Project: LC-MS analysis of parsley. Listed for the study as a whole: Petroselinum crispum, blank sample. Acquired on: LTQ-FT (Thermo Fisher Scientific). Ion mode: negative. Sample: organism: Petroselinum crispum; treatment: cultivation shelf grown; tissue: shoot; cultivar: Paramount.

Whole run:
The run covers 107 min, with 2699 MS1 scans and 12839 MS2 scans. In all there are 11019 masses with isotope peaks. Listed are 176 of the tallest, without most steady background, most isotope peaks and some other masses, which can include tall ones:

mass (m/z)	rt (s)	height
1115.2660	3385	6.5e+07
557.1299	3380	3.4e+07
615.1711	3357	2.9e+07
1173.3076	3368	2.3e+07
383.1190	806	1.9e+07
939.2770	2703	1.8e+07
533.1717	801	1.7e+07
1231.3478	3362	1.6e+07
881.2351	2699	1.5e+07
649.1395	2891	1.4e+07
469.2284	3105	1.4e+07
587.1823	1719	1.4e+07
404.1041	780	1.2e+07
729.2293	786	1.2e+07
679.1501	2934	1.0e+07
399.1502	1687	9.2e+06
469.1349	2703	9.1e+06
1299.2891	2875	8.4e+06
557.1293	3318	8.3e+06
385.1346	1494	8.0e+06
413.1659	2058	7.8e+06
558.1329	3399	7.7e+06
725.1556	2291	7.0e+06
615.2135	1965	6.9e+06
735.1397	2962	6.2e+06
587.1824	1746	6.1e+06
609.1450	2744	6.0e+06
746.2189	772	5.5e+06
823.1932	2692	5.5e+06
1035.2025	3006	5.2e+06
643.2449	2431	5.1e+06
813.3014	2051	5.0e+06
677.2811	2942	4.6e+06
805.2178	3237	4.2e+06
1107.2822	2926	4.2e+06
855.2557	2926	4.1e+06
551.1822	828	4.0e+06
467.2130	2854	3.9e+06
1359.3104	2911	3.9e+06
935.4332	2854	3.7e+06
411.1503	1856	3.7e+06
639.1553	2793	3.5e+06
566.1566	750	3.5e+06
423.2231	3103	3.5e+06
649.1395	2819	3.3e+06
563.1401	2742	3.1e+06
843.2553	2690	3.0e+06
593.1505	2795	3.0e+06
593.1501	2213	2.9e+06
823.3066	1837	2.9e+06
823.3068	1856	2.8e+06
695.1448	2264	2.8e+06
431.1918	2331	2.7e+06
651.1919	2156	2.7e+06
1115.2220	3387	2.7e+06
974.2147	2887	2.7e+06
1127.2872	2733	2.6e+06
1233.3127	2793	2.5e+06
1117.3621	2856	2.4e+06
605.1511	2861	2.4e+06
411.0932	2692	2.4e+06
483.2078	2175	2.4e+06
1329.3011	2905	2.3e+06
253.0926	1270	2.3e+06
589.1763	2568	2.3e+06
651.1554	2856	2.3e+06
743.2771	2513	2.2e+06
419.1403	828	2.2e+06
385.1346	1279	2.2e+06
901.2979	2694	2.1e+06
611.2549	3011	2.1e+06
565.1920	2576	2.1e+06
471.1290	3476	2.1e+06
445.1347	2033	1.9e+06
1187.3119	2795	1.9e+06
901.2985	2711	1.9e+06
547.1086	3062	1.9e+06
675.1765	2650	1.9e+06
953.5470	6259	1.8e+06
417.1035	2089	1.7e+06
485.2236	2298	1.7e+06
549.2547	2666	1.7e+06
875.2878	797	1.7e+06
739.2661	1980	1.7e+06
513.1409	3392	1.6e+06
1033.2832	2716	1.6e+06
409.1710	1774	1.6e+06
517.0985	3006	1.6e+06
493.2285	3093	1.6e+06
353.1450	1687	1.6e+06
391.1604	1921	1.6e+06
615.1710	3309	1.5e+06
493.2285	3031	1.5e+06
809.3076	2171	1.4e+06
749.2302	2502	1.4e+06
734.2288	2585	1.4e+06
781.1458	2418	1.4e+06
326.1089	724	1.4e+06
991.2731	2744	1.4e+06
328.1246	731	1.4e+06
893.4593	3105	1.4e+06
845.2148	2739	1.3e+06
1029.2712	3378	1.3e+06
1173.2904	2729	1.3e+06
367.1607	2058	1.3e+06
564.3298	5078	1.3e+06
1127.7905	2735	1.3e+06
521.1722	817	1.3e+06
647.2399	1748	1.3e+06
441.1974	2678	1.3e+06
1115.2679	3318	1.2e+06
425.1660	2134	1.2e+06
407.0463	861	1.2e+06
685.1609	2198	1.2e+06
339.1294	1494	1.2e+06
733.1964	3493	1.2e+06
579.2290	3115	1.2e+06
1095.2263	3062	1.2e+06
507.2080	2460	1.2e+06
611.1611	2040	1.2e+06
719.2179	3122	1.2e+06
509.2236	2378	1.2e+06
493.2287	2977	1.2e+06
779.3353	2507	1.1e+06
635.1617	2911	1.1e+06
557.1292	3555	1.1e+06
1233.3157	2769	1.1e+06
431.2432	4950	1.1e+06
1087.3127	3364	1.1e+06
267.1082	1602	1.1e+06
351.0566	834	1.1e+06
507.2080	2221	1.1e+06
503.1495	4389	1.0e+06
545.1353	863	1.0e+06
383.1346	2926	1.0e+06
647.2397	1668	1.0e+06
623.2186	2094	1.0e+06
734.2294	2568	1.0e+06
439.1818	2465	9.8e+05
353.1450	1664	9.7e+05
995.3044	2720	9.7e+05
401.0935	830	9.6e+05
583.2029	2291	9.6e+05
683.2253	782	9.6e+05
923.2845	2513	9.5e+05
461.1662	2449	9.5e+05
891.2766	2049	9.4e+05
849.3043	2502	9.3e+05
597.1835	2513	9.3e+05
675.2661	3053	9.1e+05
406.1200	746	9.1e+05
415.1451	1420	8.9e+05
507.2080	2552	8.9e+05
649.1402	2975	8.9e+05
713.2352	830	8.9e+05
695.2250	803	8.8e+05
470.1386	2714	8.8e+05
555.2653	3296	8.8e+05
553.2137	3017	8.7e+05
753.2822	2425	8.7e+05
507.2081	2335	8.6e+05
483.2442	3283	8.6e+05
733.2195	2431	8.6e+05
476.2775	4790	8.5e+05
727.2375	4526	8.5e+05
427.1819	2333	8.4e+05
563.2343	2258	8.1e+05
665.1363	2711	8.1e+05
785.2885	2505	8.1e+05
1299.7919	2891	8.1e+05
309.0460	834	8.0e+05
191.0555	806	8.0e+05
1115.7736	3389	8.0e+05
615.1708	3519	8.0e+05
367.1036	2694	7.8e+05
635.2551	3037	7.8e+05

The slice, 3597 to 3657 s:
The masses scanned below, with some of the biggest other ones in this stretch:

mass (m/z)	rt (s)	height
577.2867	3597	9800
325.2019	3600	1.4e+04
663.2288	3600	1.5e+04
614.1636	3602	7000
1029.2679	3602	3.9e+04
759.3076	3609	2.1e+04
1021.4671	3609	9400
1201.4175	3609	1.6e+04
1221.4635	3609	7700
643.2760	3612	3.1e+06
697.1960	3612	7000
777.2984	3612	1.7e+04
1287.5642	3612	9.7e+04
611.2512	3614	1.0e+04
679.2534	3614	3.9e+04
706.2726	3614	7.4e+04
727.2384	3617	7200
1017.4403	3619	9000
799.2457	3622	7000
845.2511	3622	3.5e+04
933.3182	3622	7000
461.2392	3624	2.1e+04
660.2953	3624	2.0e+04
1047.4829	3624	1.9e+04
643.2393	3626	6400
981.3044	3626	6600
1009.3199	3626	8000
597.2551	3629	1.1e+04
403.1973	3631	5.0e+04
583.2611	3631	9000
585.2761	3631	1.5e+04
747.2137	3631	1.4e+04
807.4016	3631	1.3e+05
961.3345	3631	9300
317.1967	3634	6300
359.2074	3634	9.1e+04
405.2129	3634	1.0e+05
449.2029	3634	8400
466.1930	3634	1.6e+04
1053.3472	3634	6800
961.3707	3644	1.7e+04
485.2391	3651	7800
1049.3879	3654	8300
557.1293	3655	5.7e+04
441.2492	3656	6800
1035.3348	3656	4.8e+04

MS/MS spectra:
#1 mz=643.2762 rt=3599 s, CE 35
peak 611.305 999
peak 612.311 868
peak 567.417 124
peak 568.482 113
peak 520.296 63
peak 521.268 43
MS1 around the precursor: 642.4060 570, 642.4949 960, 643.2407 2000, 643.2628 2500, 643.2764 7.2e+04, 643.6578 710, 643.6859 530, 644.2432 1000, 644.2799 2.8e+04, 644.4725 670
Tentative composition C34H43O12-. This scan alone may not settle the call. Some main peaks are unassigned, so the spectrum may be mixed.

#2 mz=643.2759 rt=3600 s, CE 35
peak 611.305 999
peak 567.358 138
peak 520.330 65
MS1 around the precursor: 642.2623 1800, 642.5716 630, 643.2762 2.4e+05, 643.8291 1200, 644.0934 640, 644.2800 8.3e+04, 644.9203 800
Tentative composition C34H43O12-. This scan alone may not settle the call. Some main peaks are unassigned, so the spectrum may be mixed.

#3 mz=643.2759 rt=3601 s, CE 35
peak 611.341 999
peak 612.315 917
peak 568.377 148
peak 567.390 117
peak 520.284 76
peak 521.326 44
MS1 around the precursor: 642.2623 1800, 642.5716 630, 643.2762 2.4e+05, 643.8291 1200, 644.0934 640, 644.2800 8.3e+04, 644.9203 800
Tentative composition C34H43O12-. This scan alone may not settle the call. Some main peaks are unassigned, so the spectrum may be mixed.

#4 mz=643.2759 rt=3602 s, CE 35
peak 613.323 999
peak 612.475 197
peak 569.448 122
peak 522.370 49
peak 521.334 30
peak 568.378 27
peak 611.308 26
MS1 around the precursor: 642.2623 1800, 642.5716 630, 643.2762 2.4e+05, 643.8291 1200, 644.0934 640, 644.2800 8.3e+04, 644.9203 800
Tentative composition C34H43O12-. This scan alone may not settle the call. Some main peaks are unassigned, so the spectrum may be mixed.

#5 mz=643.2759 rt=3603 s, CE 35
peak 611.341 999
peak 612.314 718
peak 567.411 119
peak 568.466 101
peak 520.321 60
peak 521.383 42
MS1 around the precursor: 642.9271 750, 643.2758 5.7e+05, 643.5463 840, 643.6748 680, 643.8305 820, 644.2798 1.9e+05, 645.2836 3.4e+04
Tentative composition C34H43O12-. This scan alone may not settle the call. Some main peaks are unassigned, so the spectrum may be mixed.

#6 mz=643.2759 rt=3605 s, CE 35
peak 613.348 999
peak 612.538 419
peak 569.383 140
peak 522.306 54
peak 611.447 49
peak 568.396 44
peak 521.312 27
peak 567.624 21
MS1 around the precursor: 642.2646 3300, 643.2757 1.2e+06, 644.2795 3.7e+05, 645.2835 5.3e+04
Tentative composition C34H43O12-. This scan alone may not settle the call. Some main peaks are unassigned, so the spectrum may be mixed.

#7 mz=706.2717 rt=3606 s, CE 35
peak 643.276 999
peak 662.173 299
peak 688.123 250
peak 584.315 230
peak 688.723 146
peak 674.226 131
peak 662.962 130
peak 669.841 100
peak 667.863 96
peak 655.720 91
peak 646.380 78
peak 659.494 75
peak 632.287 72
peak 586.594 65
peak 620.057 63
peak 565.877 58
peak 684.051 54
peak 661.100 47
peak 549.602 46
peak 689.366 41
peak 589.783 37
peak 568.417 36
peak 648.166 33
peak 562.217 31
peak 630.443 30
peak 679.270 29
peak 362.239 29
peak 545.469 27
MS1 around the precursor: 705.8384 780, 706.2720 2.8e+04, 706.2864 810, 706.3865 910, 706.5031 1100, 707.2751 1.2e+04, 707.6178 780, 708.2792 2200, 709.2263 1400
Appears at about the same time as scan 1, and together they fit one molecule, C34H44O12, as [M-H]- there and [M+NO3]- here. From this scan alone: Formula candidates: C34H44NO15- 0.25.

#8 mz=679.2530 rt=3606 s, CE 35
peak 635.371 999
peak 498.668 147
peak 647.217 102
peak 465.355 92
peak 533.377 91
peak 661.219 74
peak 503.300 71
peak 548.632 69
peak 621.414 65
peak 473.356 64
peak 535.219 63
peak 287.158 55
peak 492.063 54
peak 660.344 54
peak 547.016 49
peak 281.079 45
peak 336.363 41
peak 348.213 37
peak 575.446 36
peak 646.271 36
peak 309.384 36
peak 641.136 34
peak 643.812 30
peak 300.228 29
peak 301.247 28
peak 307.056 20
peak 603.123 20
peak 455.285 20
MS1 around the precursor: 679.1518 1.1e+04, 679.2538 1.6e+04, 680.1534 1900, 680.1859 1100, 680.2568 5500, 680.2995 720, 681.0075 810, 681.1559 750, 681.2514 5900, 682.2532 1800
Elutes with scan 1, and the two masses fit one molecule, C34H44O12, as [M-H]- there and [M+Cl]- here. The ion is then C34H44ClO12-.

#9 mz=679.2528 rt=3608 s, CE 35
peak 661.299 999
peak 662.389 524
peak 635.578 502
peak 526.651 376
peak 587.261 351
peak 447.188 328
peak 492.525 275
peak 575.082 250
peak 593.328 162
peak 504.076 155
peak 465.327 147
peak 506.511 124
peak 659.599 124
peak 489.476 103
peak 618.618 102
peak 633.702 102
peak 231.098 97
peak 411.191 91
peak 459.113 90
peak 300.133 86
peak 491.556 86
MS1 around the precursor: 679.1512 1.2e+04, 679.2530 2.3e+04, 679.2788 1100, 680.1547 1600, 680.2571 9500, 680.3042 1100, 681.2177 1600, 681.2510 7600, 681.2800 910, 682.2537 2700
Elutes with scan 1, and together they fit one molecule, C34H44O12, as [M-H]- there and [M+Cl]- here. That would make the ion C34H44ClO12-.

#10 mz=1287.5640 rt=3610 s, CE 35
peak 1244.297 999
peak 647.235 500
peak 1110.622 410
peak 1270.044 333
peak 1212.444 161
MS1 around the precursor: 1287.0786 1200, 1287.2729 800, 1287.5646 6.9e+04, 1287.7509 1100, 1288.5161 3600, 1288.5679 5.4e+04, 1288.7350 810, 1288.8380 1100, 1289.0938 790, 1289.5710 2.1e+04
Tentative composition C70H79N8O16-. Another ion of the same compound would help confirm this. Some main peaks are unassigned, so the spectrum may be mixed.

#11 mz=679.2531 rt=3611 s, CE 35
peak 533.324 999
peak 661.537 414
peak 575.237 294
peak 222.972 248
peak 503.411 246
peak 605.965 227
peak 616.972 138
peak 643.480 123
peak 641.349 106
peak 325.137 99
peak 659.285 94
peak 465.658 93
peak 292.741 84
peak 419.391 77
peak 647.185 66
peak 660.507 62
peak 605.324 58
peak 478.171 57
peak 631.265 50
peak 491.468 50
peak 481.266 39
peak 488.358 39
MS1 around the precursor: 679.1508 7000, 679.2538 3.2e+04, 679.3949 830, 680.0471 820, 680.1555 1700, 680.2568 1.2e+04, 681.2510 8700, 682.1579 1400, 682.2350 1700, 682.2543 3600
Elutes with scan 1, and the two masses fit one molecule, C34H44O12, as [M-H]- there and [M+Cl]- here. From this scan alone: Tentative composition C35H40ClN4O8-. Another ion of the same compound would help confirm this. Some main peaks are unassigned, so the spectrum may be mixed.

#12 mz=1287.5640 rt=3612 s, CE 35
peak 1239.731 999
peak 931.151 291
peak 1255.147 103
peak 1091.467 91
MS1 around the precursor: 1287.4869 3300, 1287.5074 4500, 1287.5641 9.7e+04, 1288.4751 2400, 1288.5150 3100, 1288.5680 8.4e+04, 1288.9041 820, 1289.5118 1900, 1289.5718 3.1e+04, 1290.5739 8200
Tentative composition C70H79N8O16-. Another ion of the same compound would help confirm this. Some main peaks are unassigned, so the spectrum may be mixed.

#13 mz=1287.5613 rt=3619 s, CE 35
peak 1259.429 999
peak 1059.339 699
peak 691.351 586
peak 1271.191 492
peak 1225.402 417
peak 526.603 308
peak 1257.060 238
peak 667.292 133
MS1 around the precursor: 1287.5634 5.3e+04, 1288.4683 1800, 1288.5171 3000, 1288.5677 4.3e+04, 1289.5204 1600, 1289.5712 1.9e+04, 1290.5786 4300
Tentative composition C70H79N8O16-. Another ion of the same compound would help confirm this. Some main peaks are unassigned, so the spectrum may be mixed.

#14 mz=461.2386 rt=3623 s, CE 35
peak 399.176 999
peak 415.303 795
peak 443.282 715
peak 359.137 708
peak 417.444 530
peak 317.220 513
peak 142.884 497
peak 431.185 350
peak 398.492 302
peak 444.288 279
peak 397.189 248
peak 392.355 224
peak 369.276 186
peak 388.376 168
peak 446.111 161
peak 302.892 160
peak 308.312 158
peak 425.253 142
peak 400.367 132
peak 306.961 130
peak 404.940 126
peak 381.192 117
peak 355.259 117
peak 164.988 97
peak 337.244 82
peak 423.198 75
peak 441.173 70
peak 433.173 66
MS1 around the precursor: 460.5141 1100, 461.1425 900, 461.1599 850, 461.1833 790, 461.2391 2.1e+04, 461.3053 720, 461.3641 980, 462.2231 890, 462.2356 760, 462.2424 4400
Tentative composition C22H37O10-. Some main peaks are unassigned, so the spectrum may be mixed.

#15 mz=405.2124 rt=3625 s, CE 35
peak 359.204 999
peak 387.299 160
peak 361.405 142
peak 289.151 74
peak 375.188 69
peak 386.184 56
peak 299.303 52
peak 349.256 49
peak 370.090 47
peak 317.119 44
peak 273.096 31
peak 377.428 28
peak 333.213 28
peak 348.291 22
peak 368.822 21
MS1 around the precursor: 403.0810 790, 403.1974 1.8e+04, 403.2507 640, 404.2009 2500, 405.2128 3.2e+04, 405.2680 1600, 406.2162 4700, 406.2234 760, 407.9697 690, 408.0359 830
Tentative composition C19H33O9-.

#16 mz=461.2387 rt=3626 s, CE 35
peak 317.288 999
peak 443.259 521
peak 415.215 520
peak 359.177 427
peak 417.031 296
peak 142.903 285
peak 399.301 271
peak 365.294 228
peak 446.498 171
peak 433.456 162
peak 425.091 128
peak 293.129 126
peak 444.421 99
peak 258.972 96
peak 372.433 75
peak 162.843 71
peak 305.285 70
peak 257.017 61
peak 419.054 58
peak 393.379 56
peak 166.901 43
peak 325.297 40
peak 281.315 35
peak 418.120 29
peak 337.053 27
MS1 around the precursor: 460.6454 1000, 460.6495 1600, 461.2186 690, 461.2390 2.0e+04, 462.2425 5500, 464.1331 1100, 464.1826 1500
Tentative composition C22H37O10-. Some main peaks are unassigned, so the spectrum may be mixed.

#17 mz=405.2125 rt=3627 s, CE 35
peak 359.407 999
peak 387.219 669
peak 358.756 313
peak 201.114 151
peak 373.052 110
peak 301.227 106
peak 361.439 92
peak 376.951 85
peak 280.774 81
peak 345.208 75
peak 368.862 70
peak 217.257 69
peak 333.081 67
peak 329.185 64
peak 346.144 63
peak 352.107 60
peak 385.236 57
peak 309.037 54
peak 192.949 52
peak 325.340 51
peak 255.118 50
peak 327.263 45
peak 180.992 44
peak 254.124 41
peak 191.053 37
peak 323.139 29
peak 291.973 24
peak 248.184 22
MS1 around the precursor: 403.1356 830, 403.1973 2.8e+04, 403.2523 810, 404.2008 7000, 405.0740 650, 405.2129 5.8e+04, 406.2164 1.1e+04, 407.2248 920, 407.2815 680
Tentative composition C19H33O9-. Some main peaks are unassigned, so the spectrum may be mixed.

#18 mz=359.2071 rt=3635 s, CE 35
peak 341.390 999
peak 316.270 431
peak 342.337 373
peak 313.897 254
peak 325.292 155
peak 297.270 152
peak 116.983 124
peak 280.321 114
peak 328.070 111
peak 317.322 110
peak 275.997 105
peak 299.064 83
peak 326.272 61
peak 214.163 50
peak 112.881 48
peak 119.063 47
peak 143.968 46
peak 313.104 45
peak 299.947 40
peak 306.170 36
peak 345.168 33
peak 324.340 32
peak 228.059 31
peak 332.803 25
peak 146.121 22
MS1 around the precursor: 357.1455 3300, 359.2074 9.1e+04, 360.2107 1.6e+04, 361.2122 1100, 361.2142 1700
Tentative composition C18H31O7-. Some main peaks are unassigned, so the spectrum may be mixed.

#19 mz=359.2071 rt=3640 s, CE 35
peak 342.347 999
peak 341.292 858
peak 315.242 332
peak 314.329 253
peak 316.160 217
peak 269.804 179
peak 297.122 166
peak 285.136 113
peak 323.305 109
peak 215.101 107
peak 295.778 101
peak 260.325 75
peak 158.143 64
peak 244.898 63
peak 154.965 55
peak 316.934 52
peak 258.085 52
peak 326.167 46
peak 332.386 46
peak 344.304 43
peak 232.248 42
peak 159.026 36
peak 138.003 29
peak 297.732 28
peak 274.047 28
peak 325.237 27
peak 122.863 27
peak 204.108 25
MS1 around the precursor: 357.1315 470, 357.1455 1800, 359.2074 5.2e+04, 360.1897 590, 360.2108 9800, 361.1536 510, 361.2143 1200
Tentative composition C18H31O7-. Some main peaks are unassigned, so the spectrum may be mixed.

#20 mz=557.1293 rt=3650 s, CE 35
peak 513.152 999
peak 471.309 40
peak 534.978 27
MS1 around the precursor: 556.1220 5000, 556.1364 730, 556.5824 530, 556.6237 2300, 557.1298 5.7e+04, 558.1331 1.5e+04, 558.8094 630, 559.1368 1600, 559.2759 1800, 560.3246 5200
Tentative composition C27H25O13-. This scan alone may not settle the call. Some main peaks are unassigned, so the spectrum may be mixed.

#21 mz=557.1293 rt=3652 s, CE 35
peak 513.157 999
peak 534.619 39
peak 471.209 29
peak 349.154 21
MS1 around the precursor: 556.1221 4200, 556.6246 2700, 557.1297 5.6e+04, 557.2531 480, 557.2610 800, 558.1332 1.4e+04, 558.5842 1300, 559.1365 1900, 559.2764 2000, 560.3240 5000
Tentative composition C27H25O13-. This scan alone may not settle the call. Some main peaks are unassigned, so the spectrum may be mixed.

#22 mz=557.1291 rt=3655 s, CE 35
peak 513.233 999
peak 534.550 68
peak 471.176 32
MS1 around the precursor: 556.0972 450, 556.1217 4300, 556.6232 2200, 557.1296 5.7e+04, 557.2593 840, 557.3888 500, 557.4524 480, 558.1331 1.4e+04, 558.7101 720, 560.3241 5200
Tentative composition C27H25O13-. This scan alone may not settle the call. Some main peaks are unassigned, so the spectrum may be mixed.

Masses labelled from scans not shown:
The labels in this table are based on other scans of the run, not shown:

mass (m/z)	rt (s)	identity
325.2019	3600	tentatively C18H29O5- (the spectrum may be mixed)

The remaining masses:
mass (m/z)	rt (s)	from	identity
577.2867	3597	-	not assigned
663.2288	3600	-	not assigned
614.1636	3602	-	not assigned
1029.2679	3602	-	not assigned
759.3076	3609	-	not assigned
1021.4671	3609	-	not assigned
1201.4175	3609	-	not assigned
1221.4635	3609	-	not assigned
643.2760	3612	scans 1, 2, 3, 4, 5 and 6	tentatively C34H43O12- (the spectrum may be mixed), which with 679.2534 and 706.2726 fits [M-H]- of C34H44O12
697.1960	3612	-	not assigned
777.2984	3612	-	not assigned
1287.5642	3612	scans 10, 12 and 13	tentatively C70H79N8O16- (the spectrum may be mixed)
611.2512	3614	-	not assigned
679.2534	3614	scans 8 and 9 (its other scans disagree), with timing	probably [M+Cl]- of the molecule that gives 643.2760 (tentatively C34H44O12)
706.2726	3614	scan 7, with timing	probably [M+NO3]- of the molecule that gives 643.2760 (tentatively C34H44O12)
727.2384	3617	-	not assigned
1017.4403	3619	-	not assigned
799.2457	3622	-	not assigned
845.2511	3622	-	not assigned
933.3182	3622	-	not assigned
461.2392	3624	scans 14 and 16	tentatively C22H37O10- (the spectrum may be mixed)
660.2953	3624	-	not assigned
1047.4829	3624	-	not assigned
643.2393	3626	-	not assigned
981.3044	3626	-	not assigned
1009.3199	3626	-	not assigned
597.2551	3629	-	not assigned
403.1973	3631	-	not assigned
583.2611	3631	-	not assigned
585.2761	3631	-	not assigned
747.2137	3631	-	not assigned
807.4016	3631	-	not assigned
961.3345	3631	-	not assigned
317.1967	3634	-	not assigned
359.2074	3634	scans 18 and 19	tentatively C18H31O7- (the spectrum may be mixed)
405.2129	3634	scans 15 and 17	tentatively C19H33O9-
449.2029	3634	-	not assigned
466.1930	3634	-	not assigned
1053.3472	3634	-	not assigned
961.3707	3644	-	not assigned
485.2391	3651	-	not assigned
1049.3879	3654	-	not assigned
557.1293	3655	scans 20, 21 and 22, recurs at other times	tentatively C27H25O13- (the spectrum may be mixed) (perhaps background, or a peak's tail)
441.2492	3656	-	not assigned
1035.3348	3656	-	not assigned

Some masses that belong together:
- At 3612 s, 3 masses probably come from one molecule, C34H44O12: 643.2760 [M-H]-, 679.2534 [M+Cl]- and 706.2726 [M+NO3]-.